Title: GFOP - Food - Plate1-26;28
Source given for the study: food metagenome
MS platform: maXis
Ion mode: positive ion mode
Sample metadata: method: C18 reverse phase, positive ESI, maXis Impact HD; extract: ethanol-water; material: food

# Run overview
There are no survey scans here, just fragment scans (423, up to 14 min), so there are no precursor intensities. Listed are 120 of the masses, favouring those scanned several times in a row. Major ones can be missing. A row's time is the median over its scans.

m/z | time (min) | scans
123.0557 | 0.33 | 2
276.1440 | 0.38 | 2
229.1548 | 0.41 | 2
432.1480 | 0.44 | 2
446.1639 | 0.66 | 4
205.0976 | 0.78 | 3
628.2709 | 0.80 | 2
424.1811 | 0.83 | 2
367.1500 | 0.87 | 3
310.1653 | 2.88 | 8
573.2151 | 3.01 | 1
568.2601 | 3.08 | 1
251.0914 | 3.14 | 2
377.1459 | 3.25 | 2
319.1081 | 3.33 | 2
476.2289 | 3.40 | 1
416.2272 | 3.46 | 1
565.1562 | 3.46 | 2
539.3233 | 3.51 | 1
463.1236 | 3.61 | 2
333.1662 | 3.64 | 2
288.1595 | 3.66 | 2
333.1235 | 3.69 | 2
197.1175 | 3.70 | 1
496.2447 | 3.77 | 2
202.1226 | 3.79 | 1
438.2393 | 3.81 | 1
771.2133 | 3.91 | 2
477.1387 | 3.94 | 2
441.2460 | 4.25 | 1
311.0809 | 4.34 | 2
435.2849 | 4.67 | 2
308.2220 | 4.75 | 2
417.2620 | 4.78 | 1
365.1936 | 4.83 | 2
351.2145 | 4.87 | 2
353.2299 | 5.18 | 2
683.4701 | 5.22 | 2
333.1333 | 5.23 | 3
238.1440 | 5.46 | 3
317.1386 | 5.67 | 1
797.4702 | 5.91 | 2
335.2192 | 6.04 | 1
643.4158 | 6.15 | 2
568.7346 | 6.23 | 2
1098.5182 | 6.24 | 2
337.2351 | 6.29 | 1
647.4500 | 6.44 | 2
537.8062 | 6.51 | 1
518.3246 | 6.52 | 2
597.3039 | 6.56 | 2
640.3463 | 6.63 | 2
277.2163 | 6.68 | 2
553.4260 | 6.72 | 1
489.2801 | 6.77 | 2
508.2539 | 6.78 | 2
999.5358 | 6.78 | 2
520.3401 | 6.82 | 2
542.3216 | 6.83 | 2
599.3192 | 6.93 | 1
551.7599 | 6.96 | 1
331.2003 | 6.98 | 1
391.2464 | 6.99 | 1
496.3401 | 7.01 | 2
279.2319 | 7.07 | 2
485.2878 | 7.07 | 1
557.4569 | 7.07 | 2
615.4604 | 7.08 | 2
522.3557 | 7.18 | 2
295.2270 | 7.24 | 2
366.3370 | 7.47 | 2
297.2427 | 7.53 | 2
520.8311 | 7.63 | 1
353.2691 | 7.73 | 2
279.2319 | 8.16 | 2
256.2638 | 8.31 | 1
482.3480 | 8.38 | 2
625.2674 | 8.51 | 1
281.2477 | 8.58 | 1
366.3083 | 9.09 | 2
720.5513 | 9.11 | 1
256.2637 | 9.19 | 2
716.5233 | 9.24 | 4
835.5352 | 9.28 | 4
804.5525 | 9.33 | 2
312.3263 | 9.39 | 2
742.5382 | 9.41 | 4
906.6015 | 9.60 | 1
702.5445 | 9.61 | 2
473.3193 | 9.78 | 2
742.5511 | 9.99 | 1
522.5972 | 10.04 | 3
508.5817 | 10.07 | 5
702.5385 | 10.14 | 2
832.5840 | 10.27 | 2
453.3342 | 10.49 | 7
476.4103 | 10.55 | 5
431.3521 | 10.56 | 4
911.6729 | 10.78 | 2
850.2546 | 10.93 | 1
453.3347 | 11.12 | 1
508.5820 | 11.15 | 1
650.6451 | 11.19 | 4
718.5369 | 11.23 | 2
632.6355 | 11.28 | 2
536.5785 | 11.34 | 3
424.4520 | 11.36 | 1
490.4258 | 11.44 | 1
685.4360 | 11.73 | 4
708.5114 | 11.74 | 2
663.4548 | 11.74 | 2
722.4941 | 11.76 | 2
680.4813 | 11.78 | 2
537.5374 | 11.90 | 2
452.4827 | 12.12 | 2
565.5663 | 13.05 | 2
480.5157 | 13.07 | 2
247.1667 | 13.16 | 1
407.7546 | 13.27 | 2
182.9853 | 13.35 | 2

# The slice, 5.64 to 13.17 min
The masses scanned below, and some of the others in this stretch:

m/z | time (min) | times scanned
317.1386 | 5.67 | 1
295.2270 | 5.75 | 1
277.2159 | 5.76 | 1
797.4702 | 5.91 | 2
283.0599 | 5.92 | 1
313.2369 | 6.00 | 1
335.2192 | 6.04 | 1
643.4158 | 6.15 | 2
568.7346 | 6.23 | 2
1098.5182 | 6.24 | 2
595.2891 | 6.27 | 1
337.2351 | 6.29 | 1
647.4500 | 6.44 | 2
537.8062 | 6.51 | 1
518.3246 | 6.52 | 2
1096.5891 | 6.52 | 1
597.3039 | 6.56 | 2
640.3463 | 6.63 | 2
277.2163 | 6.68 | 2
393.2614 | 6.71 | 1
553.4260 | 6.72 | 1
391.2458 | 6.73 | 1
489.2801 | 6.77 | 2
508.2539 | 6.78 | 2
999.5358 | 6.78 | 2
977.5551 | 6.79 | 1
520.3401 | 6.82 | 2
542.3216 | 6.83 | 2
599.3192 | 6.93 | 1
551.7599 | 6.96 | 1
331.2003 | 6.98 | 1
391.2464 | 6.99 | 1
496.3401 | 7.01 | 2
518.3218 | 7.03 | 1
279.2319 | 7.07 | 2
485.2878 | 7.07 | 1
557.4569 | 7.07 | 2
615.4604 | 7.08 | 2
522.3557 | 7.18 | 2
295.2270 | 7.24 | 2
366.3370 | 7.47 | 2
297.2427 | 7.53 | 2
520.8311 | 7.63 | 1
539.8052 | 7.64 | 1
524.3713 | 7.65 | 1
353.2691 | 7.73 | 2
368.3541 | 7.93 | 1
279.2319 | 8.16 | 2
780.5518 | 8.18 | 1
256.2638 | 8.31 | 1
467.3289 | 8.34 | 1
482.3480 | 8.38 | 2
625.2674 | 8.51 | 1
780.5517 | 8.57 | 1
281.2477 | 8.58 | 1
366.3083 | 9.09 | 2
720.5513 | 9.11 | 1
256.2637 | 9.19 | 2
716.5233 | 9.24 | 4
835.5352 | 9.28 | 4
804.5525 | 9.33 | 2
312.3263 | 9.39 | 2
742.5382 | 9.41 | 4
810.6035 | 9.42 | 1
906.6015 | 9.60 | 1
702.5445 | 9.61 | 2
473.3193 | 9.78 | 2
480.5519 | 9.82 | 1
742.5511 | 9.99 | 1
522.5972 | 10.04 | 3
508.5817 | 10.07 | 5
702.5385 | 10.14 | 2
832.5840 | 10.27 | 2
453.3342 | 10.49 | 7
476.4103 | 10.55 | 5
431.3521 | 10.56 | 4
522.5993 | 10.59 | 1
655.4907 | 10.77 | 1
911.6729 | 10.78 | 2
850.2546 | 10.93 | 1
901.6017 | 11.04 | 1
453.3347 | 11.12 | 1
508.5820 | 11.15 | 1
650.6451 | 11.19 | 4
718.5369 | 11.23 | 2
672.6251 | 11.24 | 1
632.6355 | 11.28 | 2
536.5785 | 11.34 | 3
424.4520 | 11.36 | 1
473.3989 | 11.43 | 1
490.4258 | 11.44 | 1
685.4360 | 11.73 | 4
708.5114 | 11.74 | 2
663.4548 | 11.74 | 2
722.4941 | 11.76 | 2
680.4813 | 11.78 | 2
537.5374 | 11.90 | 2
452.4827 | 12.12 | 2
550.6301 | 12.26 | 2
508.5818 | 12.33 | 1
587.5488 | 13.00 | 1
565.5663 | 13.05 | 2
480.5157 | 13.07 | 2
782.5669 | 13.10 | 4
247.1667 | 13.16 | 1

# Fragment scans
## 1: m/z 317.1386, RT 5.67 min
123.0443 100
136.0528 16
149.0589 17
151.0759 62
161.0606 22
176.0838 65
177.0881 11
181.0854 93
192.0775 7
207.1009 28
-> Ion C18H21O5+, likely [M+H]+ of C18H20O5; structure open. (p = 1.00).
Possible structures for C18H20O5 [M+H]+ (probability):
- 7-Hydroxy-2',4',5'-trimethoxyisoflavan, COc1cc(OC)c(C2COc3cc(O)ccc3C2)cc1OC (0.36)
- COc1ccc(C2COc3cc(O)ccc3C2)c(OC)c1OC (0.15)
- something else (0.49)
Peak formulas, by exact mass:
- 207.1009 C12H15O3+
- 181.0854 C10H13O3+
- 176.0838 C11H12O2+•
- 161.0606 C10H9O2+
- 151.0759 C9H11O2+
- 136.0528 C8H8O2+•
- 123.0443 C7H7O2+

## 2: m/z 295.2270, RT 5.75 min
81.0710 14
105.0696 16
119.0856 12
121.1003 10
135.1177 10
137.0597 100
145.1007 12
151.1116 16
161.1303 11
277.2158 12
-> Ion formula C18H31O3+; adduct and structure open. (p = 1.00).
Peak formulas, by exact mass:
- 277.2158 C18H29O2+
- 151.1116 C10H15O+
- 145.1007 C11H13+
- 137.0597 C8H9O2+
- 135.1177 C10H15+
- 121.1003 C9H13+
- 119.0856 C9H11+
- 105.0696 C8H9+

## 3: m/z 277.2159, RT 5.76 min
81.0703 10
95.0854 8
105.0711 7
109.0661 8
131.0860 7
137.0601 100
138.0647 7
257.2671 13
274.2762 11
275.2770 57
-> Ion formula C18H29O2+; adduct and structure open. Another ion of the same compound would help confirm this. (p = 0.96).
Peak formulas, by exact mass:
- 137.0601 C8H9O2+
- 131.0860 C10H11+
- 95.0854 C7H11+
- 81.0703 C6H9+

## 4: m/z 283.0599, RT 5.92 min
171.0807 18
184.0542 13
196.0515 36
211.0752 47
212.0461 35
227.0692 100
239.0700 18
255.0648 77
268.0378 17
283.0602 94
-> Ion formula C16H11O5+; adduct and structure open. (p = 1.00). Likely class: Isoflavonoids.
Peak formulas, by exact mass:
- 283.0602 C16H11O5+ (precursor)
- 268.0378 C15H8O5+•
- 255.0648 C15H11O4+
- 239.0700 C15H11O3+
- 212.0461 C13H8O3+•
- 211.0752 C14H11O2+
- 196.0515 C13H8O2+•

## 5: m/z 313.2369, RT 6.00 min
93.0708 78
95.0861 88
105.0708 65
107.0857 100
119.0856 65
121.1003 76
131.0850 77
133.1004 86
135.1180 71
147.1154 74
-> Ion formula C18H33O4+; adduct and structure open. (p = 1.00).
Peak formulas, by exact mass:
- 133.1004 C10H13+
- 131.0850 C10H11+
- 119.0856 C9H11+
- 107.0857 C8H11+
- 105.0708 C8H9+
- 95.0861 C7H11+
- 93.0708 C7H9+

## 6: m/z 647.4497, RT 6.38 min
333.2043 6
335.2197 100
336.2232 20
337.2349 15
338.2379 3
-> Ion formula C36H64NaO8+; adduct and structure open. (p = 0.98).
Peak formulas, by exact mass:
- 337.2349 C18H34NaO4+
- 335.2197 C18H32NaO4+
- 333.2043 C18H30NaO4+

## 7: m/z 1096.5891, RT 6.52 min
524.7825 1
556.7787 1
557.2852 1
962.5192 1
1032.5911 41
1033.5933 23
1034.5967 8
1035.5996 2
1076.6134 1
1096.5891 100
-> [M+Na]+ of C56H83N9O10S; a weak lead is CCC(C)C1N=C(O)C(CC(C)C)N=C(O)C(CC[S+](C)[O-])N=C(O)C(C(C)CC)N=C(O)C(C(C)C)N=C(O)C(Cc2ccccc2)N=C(O)C(Cc2ccccc2)N=C(O)C2CCCN2C(=O)C2CCCN2C1=O or something close to it. (p = 0.51). Likely class: Carboxylic acids and derivatives.
Possible structures for C56H83N9O10S [M+Na]+ (probability):
- CCC(C)C1N=C(O)C(CC(C)C)N=C(O)C(CC[S+](C)[O-])N=C(O)C(C(C)CC)N=C(O)C(C(C)C)N=C(O)C(Cc2ccccc2)N=C(O)C(Cc2ccccc2)N=C(O)C2CCCN2C(=O)C2CCCN2C1=O (0.26)
- Cyclolinopeptide C, CCC(C)C1NC(=O)C(CC[S+](C)[O-])NC(=O)C(C(C)CC)NC(=O)C(C(C)C)NC(=O)C(Cc2ccccc2)NC(=O)C(Cc2ccccc2)NC(=O)C2CCCN2C(=O)C2CCCN2C(=O)C(C(C)CC)NC1=O (0.14)
- something else (0.60)

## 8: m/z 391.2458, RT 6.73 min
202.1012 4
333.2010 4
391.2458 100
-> Tentative composition C21H36NaO5+. Another ion of the same compound would help confirm this.

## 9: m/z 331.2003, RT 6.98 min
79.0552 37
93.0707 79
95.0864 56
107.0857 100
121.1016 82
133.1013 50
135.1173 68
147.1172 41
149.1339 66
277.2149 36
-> By mass alone: 147.1172 C11H15+, 135.1173 C10H15+, 133.1013 C10H13+, 121.1016 C9H13+, 107.0857 C8H11+. No formula scored well. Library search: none.

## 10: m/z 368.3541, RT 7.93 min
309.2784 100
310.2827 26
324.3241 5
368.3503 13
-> Ion C23H46NO2+, likely [M]+ of C23H46NO2; structure open. (p = 0.82).
Peak formulas, by exact mass:
- 368.3503 C23H46NO2+ (precursor)
- 309.2784 C20H37O2+

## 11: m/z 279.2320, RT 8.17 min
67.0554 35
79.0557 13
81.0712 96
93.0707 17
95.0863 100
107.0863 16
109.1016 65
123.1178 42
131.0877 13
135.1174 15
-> Ion formula C18H31O2+; adduct and structure open. A better scan would help confirm this. (p = 0.98).
Peak formulas, by exact mass:
- 135.1174 C10H15+
- 123.1178 C9H15+
- 109.1016 C8H13+
- 107.0863 C8H11+
- 95.0863 C7H11+
- 93.0707 C7H9+

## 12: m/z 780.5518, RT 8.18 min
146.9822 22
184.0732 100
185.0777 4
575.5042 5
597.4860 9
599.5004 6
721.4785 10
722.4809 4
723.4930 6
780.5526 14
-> Tentative composition C42H80NNaO8P+. (p = 0.62). Likely class: Glycerophospholipids.
Peak formulas, by exact mass:
- 780.5526 C42H80NNaO8P+ (precursor)
- 723.4930 C39H73NaO8P+
- 721.4785 C39H71NaO8P+
- 599.5004 C37H68NaO4+
- 575.5042 C37H67O4+
- 146.9822 C2H5NaO4P+

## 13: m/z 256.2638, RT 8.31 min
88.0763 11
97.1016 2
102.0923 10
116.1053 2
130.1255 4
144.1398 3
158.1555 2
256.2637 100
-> Ion C16H34NO+, likely [M+H]+ of C16H33NO; structure open. A better scan would help confirm this. (p = 0.85).
Possible structures for C16H33NO [M+H]+ (probability):
- N-hexyldecanamide, CCCCCCCCCC(=O)NCCCCCC (0.32)
- Palmitamide, CCCCCCCCCCCCCCCC(N)=O (0.09)
- N-tetradecylacetamide, CCCCCCCCCCCCCCNC(C)=O (0.04)
- N-dodecylbutanamide, CCCCCCCCCCCCNC(=O)CCC (0.03)
- something else (0.52)
Peak formulas, by exact mass:
- 256.2637 C16H34NO+ (precursor)
- 102.0923 C5H12NO+
- 97.1016 C7H13+
- 88.0763 C4H10NO+

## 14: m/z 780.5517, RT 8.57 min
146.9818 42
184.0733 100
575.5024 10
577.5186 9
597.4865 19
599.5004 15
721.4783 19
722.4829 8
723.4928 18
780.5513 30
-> Tentative composition C42H80NNaO8P+. (p = 0.62). Likely class: Glycerophospholipids.
Peak formulas, by exact mass:
- 780.5513 C42H80NNaO8P+ (precursor)
- 723.4928 C39H73NaO8P+
- 721.4783 C39H71NaO8P+
- 599.5004 C37H68NaO4+
- 146.9818 C2H5NaO4P+

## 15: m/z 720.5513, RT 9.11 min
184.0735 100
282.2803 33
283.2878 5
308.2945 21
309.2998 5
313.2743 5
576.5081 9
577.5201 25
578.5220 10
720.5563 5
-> Fragments are those of a phosphatidylcholine. Mass fits PC 31:0, C39H78NO8P, as [M+H]+. Sum composition; the individual chains are not resolved.
Peak formulas, by exact mass:
- 720.5563 C39H79NO8P+ (precursor)
- 577.5201 C37H69O4+
- 313.2743 C19H37O3+
- 308.2945 C20H38NO+
- 282.2803 C18H36NO+
- 184.0735 C5H15NO4P+

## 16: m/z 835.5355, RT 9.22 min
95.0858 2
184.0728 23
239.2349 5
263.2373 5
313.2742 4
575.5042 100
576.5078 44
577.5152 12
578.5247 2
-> A weak lead: PI 34:2, C43H79O13P, [M+H]+. (p = 0.64).
Peak formulas, by exact mass:
- 575.5042 C37H67O4+
- 313.2742 C19H37O3+
- 263.2373 C18H31O+

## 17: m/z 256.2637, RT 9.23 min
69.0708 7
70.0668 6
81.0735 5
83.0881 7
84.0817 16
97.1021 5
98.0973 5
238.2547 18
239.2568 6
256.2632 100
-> Ion formula C16H34NO+; adduct and structure open. A better scan would help confirm this.

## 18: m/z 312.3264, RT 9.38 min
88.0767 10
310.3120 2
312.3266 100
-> Ion C20H42NO+, likely [M+H]+ of C20H41NO; structure open. A better scan would help confirm this. (p = 0.70).
Peak formulas, by exact mass:
- 312.3266 C20H42NO+ (precursor)
- 88.0767 C4H10NO+

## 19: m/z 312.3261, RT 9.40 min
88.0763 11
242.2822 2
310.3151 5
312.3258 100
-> Ion C20H42NO+, likely [M+H]+ of C20H41NO; structure open. A better scan would help confirm this. (p = 0.80).
Peak formulas, by exact mass:
- 312.3258 C20H42NO+ (precursor)
- 88.0763 C4H10NO+

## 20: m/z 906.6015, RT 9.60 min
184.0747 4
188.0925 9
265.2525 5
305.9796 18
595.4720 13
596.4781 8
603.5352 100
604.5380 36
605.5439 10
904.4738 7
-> [M+H]+ of C47H88NO13P; a weak lead is CCCCCC=CCC=CCCCCCCCC(=O)OC(COC(=O)CCCCCCCCCCCCCCCCC)COP(=O)(O)OCCNCC1(O)OCC(O)C(O)C1O or something close to it. (p = 0.52). Likely class: Glycerophospholipids.
Possible structures for C47H88NO13P [M+H]+ (probability):
- CCCCCC=CCC=CCCCCCCCC(=O)OC(COC(=O)CCCCCCCCCCCCCCCCC)COP(=O)(O)OCCNCC1(O)OCC(O)C(O)C1O (0.29)
- something else (0.71)
Peak formulas, by exact mass:
- 603.5352 C39H71O4+
- 595.4720 C32H68O7P+
- 265.2525 C18H33O+
- 188.0925 C8H14NO4+

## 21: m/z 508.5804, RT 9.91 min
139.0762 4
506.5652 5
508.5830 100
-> Ion formula C35H74N+; adduct and structure open. A better scan would help confirm this.

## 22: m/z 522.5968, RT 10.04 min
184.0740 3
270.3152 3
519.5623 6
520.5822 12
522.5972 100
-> Tentative composition C36H76N+. A better scan would help confirm this.

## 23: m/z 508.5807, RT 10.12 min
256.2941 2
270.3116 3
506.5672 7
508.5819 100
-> Tentative composition C35H74N+.

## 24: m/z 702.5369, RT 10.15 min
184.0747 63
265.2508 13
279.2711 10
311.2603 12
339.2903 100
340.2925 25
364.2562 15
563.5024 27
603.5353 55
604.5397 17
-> Tentative composition C39H75NO7P+. What was isolated is the M+2 isotope of that ion. (p = 0.64)

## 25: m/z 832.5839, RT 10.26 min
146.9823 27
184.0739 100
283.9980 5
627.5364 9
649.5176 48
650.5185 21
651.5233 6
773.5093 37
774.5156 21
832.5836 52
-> Tentative composition C46H84NNaO8P+. (p = 0.61). Likely class: Glycerophospholipids.
Peak formulas, by exact mass:
- 832.5836 C46H84NNaO8P+ (precursor)
- 774.5156 C43H76NaO8P+•
- 773.5093 C43H75NaO8P+
- 627.5364 C41H71O4+
- 146.9823 C2H5NaO4P+

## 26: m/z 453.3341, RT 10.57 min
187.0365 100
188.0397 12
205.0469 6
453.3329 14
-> Tentative composition C28H46NaO3+. (p = 0.58).
Possible structures for C28H46O3 [M+Na]+ (probability):
- Cc1c(O)cc2c(c1C=O)OC(C)(CCCC(C)CCCC(C)CCCC(C)C)CC2 (0.11)
- Cc1cc(O)c(C=O)c2c1OC(C)(CCCC(C)CCCC(C)CCCC(C)C)CC2 (0.10)
- CC(=O)c1c(O)ccc2c1OC(C)(CCCC(C)CCCC(C)CCCC(C)C)CC2 (0.06)
- CC(=O)c1cc2c(cc1O)OC(C)(CCCC(C)CCCC(C)CCCC(C)C)CC2 (0.04)
- something else (0.69)
Peak formulas, by exact mass:
- 453.3329 C28H46NaO3+ (precursor)
- 187.0365 C9H8NaO3+

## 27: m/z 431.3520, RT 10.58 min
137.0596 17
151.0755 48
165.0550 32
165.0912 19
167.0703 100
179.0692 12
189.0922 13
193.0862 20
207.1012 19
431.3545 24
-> Ion C28H47O3+, likely [M+H]+ of C28H46O3; structure open. (p = 0.72).
Possible structures for C28H46O3 [M+H]+ (probability):
- CC1=C(C)C2=C(CCC(C)(CCCC(C)CCCC(C)CCCC(C)C)O2)C(=O)C1=O (0.11)
- CC(=CCC1=C(O)C(C)=C(C)C(=O)C1=O)CCCC(C)CCCC(C)CCCC(C)C (0.06)
- Cc1c(O)cc2c(c1C)OC(C)(CCCC(C)CCCC(C)CCCC(C)C)CC2=O (0.05)
- Cc1c(O)cc2c(c1C=O)OC(C)(CCCC(C)CCCC(C)CCCC(C)C)CC2 (0.03)
- something else (0.75)
Peak formulas, by exact mass:
- 431.3545 C28H47O3+ (precursor)
- 207.1012 C12H15O3+
- 193.0862 C11H13O3+
- 167.0703 C9H11O3+
- 165.0912 C10H13O2+
- 165.0550 C9H9O3+
- 151.0755 C9H11O2+
- 137.0596 C8H9O2+

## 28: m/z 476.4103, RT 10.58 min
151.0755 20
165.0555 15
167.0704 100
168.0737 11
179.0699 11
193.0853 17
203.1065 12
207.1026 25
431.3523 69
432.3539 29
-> Losses from the precursor: C2H7N to 431.3523. Tentative formulas, best first: C30H54NO3+ 0.70. Top candidate: [M+H]+ of C30H53NO3. Under C30H54NO3+: fragments: 431.3523 C28H47O3+, 207.1026 C12H15O3+, 203.1065 C13H15O2+, 193.0853 C11H13O3+, 179.0699 C10H11O3+, 167.0704 C9H11O3+, 165.0555 C9H9O3+, 151.0755 C9H11O2+. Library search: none.

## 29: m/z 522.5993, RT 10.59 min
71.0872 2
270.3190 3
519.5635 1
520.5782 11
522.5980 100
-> Ion formula C36H76N+; adduct and structure open. A better scan would help confirm this.

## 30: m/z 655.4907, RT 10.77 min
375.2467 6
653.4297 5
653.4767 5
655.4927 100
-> Ion formula C39H68NaO6+; adduct and structure open. A better scan would help confirm this.

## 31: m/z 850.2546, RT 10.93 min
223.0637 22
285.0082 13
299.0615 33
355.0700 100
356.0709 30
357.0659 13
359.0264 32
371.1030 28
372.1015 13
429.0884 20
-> Reads as siloxane background ion. (p = 0.95)

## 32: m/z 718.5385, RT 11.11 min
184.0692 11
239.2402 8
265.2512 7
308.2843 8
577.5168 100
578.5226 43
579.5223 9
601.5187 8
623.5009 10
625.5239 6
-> Ion formula C39H77NO8P+; adduct and structure open. A better scan would help confirm this.

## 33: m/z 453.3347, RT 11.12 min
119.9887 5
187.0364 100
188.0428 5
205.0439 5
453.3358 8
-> Tentative composition C28H46NaO3+. (p = 0.58).
Possible structures for C28H46O3 [M+Na]+ (probability):
- Cc1c(O)cc2c(c1C=O)OC(C)(CCCC(C)CCCC(C)CCCC(C)C)CC2 (0.11)
- Cc1cc(O)c(C=O)c2c1OC(C)(CCCC(C)CCCC(C)CCCC(C)C)CC2 (0.10)
- CC(=O)c1c(O)ccc2c1OC(C)(CCCC(C)CCCC(C)CCCC(C)C)CC2 (0.06)
- CC(=O)c1cc2c(cc1O)OC(C)(CCCC(C)CCCC(C)CCCC(C)C)CC2 (0.04)
- something else (0.69)
Peak formulas, by exact mass:
- 453.3358 C28H46NaO3+ (precursor)
- 187.0364 C9H8NaO3+

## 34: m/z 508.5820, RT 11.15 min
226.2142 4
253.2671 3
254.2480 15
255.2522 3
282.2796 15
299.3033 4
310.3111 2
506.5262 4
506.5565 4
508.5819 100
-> Tentative composition C35H74N+. A better scan would help confirm this.

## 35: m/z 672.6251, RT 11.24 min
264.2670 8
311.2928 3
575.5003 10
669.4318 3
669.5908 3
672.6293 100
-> Ion formula C42H83NNaO3+; adduct and structure open. Another ion of the same compound would help confirm this.

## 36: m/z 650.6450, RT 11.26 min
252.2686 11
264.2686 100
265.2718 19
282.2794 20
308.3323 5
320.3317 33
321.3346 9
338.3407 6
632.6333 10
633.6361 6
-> ceramide; Cer 42:1;O2; C42H83NO3; [M+H]+. Sum composition; the individual chains are not resolved.
Peak formulas, by exact mass:
- 632.6333 C42H82NO2+
- 338.3407 C22H44NO+
- 320.3317 C22H42N+
- 308.3323 C21H42N+
- 282.2794 C18H36NO+
- 264.2686 C18H34N+
- 252.2686 C17H34N+

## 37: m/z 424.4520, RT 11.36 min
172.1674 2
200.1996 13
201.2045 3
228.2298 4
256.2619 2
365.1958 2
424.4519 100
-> Tentative composition C28H58NO+. A better scan would help confirm this.

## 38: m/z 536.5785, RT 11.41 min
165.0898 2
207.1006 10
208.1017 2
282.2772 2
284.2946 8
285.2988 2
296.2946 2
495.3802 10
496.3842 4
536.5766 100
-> Tentative composition C36H74NO+. A better scan would help confirm this.

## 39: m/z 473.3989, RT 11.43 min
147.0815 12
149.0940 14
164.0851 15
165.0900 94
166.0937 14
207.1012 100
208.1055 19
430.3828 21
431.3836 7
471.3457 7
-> Ion formula C31H53O3+; adduct and structure open. A better scan would help confirm this.

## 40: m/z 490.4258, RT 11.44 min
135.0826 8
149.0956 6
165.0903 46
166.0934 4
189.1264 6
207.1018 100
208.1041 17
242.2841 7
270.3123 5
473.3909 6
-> Tentative composition C31H56NO3+. Another ion of the same compound would help confirm this. (p = 0.78).
Peak formulas, by exact mass:
- 242.2841 C16H36N+
- 207.1018 C12H15O3+
- 165.0903 C10H13O2+
- 149.0956 C10H13O+

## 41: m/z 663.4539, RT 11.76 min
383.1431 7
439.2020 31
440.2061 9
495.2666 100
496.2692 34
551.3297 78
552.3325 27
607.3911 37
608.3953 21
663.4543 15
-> Neutral formula C42H63O4P ([M+H]+); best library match Tris(2,4-di-tert-butylphenyl)phosphate, SMILES CC(C)(C)c1ccc(OP(=O)(Oc2ccc(C(C)(C)C)cc2C(C)(C)C)Oc2ccc(C(C)(C)C)cc2C(C)(C)C)c(C(C)(C)C)c1. Compound class: Organic acids and derivatives > Organic phosphoric acids and derivatives.
Peak formulas, by exact mass:
- 663.4543 C42H64O4P+ (precursor)
- 607.3911 C38H56O4P+
- 551.3297 C34H48O4P+
- 495.2666 C30H40O4P+
- 439.2020 C26H32O4P+

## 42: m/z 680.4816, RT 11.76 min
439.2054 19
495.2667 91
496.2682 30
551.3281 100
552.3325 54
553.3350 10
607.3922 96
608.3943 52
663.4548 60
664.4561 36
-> Elutes with scan 41, and the two masses fit one molecule, C42H63O4P, as [M+H]+ there and [M+NH4]+ here. Likely Tris(2,4-di-tert-butylphenyl)phosphate, CC(C)(C)c1ccc(OP(=O)(Oc2ccc(C(C)(C)C)cc2C(C)(C)C)Oc2ccc(C(C)(C)C)cc2C(C)(C)C)c(C(C)(C)C)c1 (C42H63O4P, [M+NH4]+). (p = 0.80). Likely class: Organic phosphoric acids and derivatives.
Possible structures for C42H63O4P [M+NH4]+ (probability):
- Tris(2,4-di-tert-butylphenyl)phosphate, CC(C)(C)c1ccc(OP(=O)(Oc2ccc(C(C)(C)C)cc2C(C)(C)C)Oc2ccc(C(C)(C)C)cc2C(C)(C)C)c(C(C)(C)C)c1 (0.80)
- something else (0.20)
Peak formulas, by exact mass:
- 663.4548 C42H64O4P+
- 607.3922 C38H56O4P+
- 551.3281 C34H48O4P+
- 495.2667 C30H40O4P+
- 439.2054 C26H32O4P+

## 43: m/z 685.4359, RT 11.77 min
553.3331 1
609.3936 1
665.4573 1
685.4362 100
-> Elutes with scan 41, and together they fit one molecule, C42H63O4P, as [M+H]+ there and [M+Na]+ here. That would make the ion C42H63NaO4P+.

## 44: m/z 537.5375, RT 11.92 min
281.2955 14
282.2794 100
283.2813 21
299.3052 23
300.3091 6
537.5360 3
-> [M+H]+ of C34H68N2O2; a weak lead is N-[2-(hexadecanoylamino)ethyl]hexadecanamide, CCCCCCCCCCCCCCCC(=O)NCCNC(=O)CCCCCCCCCCCCCCC or something close to it. (p = 0.68). Likely class: Fatty Acyls.
Peak formulas, by exact mass:
- 537.5360 C34H69N2O2+ (precursor)
- 299.3052 C18H39N2O+
- 282.2794 C18H36NO+
- 281.2955 C18H37N2+

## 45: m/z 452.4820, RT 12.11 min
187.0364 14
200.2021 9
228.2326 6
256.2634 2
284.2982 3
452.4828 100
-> Tentative composition C30H62NO+.

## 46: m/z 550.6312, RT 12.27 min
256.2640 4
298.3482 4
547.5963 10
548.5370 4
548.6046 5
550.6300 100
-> Reads as inorganic or metal-containing ion. (p = 0.65)

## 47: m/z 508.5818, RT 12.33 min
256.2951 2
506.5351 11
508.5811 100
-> Ion formula C35H74N+; adduct and structure open. A better scan would help confirm this.

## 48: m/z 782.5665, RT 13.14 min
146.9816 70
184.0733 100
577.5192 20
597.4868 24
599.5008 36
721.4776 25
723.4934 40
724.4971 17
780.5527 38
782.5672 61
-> Tentative composition C42H82NNaO8P+. (p = 0.86). Likely class: Glycerophospholipids.
Peak formulas, by exact mass:
- 782.5672 C42H82NNaO8P+ (precursor)
- 723.4934 C39H73NaO8P+
- 599.5008 C37H68NaO4+
- 146.9816 C2H5NaO4P+

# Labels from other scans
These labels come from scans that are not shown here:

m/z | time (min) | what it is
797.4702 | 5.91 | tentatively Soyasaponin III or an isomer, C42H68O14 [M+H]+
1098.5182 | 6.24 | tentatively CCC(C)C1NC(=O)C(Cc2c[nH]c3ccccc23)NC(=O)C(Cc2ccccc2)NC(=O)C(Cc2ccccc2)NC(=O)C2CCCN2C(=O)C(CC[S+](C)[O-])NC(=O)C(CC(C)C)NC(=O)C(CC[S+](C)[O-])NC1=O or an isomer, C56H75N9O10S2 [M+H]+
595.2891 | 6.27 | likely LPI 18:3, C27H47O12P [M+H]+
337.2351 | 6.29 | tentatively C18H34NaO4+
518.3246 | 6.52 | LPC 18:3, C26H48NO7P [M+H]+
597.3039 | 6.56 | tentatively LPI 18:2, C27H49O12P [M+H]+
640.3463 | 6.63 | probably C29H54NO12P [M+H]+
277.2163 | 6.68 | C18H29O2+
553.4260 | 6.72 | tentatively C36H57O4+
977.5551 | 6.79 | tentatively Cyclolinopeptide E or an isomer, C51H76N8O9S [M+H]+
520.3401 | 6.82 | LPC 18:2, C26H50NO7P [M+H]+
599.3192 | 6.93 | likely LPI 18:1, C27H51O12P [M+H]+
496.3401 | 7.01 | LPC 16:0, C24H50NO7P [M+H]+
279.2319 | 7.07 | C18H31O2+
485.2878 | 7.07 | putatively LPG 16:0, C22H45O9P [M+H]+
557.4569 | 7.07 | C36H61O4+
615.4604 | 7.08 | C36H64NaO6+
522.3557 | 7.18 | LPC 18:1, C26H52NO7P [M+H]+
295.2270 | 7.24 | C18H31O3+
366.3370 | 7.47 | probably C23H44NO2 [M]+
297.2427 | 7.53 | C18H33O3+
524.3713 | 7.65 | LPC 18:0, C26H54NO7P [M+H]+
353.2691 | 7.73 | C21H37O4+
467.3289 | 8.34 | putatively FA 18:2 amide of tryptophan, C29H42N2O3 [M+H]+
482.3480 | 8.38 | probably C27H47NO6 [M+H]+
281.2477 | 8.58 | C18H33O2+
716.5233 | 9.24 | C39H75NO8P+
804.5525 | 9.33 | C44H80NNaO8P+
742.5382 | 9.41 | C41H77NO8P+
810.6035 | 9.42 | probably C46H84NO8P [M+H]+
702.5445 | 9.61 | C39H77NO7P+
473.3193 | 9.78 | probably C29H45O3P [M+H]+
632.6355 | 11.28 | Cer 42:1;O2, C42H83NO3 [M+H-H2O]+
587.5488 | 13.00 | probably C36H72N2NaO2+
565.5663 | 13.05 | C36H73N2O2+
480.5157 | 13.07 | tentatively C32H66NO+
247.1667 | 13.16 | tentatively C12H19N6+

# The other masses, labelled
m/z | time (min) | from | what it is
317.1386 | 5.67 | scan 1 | probably C18H20O5 [M+H]+
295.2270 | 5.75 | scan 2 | C18H31O3+
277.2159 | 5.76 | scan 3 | probably C18H29O2+
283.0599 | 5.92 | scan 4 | C16H11O5+
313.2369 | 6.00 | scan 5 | C18H33O4+
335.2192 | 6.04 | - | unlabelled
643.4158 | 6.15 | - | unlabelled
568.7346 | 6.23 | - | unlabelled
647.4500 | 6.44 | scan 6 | C36H64NaO8+
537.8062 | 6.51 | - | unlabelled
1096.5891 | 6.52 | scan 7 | tentatively CCC(C)C1N=C(O)C(CC(C)C)N=C(O)C(CC[S+](C)[O-])N=C(O)C(C(C)CC)N=C(O)C(C(C)C)N=C(O)C(Cc2ccccc2)N=C(O)C(Cc2ccccc2)N=C(O)C2CCCN2C(=O)C2CCCN2C1=O or an isomer, C56H83N9O10S [M+Na]+
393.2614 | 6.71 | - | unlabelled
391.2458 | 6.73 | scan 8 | tentatively C21H36NaO5+
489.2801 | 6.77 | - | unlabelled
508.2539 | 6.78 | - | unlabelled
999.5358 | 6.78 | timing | probably [M+Na]+ of the molecule that gives 977.5551 (tentatively Cyclolinopeptide E or an isomer)
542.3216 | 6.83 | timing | probably [M+Na]+ of the molecule that gives 520.3401 (LPC 18:2)
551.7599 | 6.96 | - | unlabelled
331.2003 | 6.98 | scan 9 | unlabelled
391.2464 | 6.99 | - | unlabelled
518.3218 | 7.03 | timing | probably [M+Na]+ of the molecule that gives 496.3401 (LPC 16:0)
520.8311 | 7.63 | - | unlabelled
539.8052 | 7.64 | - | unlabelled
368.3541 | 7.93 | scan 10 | probably C23H46NO2 [M]+
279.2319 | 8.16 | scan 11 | probably C18H31O2+
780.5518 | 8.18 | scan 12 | tentatively C42H80NNaO8P+
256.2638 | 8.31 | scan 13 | probably C16H33NO [M+H]+
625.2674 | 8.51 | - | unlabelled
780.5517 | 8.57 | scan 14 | tentatively C42H80NNaO8P+
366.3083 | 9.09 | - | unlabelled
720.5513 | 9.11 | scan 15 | PC 31:0, C39H78NO8P [M+H]+
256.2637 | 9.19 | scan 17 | probably C16H34NO+
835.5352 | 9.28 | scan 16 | tentatively PI 34:2, C43H79O13P [M+H]+
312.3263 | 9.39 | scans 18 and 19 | probably C20H41NO [M+H]+
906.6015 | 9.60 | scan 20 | tentatively CCCCCC=CCC=CCCCCCCCC(=O)OC(COC(=O)CCCCCCCCCCCCCCCCC)COP(=O)(O)OCCNCC1(O)OCC(O)C(O)C1O or an isomer, C47H88NO13P [M+H]+
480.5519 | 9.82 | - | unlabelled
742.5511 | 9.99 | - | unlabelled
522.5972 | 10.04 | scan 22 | tentatively C36H76N+
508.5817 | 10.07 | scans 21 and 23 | probably C35H74N+
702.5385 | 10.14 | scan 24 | perhaps an isotope peak of C39H75NO7P+
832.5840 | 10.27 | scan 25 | tentatively C46H84NNaO8P+
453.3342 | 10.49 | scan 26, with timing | probably [M+Na]+ of the molecule that gives 431.3521 (C28H46O3)
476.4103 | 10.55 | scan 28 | unlabelled
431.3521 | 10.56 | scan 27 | probably C28H46O3 [M+H]+
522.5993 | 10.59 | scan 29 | probably C36H76N+
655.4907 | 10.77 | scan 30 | probably C39H68NaO6+
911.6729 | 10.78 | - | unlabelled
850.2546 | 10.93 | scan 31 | probably a siloxane background ion
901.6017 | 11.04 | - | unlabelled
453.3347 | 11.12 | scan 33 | tentatively C28H46NaO3+
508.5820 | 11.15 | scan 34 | tentatively C35H74N+
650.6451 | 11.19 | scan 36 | Cer 42:1;O2, C42H83NO3 [M+H]+
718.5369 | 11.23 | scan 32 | probably C39H77NO8P+
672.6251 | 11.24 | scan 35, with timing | probably [M+Na]+ of the molecule that gives 650.6451 (Cer 42:1;O2)
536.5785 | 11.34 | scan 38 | tentatively C36H74NO+
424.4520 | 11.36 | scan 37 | tentatively C28H58NO+
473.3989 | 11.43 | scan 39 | probably C31H53O3+
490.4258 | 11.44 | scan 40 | tentatively C31H56NO3+
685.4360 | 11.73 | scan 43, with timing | probably [M+Na]+ of the molecule that gives 663.4548 (putatively Tris(2,4-di-tert-butylphenyl)phosphate), usually a lab contaminant
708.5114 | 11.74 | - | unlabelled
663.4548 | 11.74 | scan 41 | putatively Tris(2,4-di-tert-butylphenyl)phosphate, C42H63O4P [M+H]+, usually a lab contaminant
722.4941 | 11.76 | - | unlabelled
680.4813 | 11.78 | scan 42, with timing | probably [M+NH4]+ of the molecule that gives 663.4548 (putatively Tris(2,4-di-tert-butylphenyl)phosphate), usually a lab contaminant
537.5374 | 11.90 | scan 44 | tentatively N-[2-(hexadecanoylamino)ethyl]hexadecanamide or an isomer, C34H68N2O2 [M+H]+, usually a lab contaminant
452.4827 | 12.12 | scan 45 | tentatively C30H62NO+
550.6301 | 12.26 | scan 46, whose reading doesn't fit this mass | unlabelled
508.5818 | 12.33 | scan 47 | probably C35H74N+
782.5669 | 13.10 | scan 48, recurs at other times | tentatively C42H82NNaO8P+ (perhaps background, or a peak's tail)

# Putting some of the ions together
- At 6.79 min, 2 masses probably come from one molecule, tentatively Cyclolinopeptide E or an isomer (C51H76N8O9S): 977.5551 [M+H]+ and 999.5358 [M+Na]+.
- At 6.82 min, 2 masses probably come from one molecule, LPC 18:2 (C26H50NO7P): 520.3401 [M+H]+ and 542.3216 [M+Na]+.
- At 7.01 min, 2 masses probably come from one molecule, LPC 16:0 (C24H50NO7P): 496.3401 [M+H]+ and 518.3218 [M+Na]+.
- At 10.56 min, 2 masses probably come from one molecule, C28H46O3: 431.3521 [M+H]+ and 453.3342 [M+Na]+.
- At 11.19 min, 2 masses probably come from one molecule, Cer 42:1;O2 (C42H83NO3): 650.6451 [M+H]+ and 672.6251 [M+Na]+.
- At 11.74 min, 3 masses probably come from one molecule, putatively Tris(2,4-di-tert-butylphenyl)phosphate (C42H63O4P), usually a lab contaminant: 663.4548 [M+H]+, 685.4360 [M+Na]+ and 680.4813 [M+NH4]+.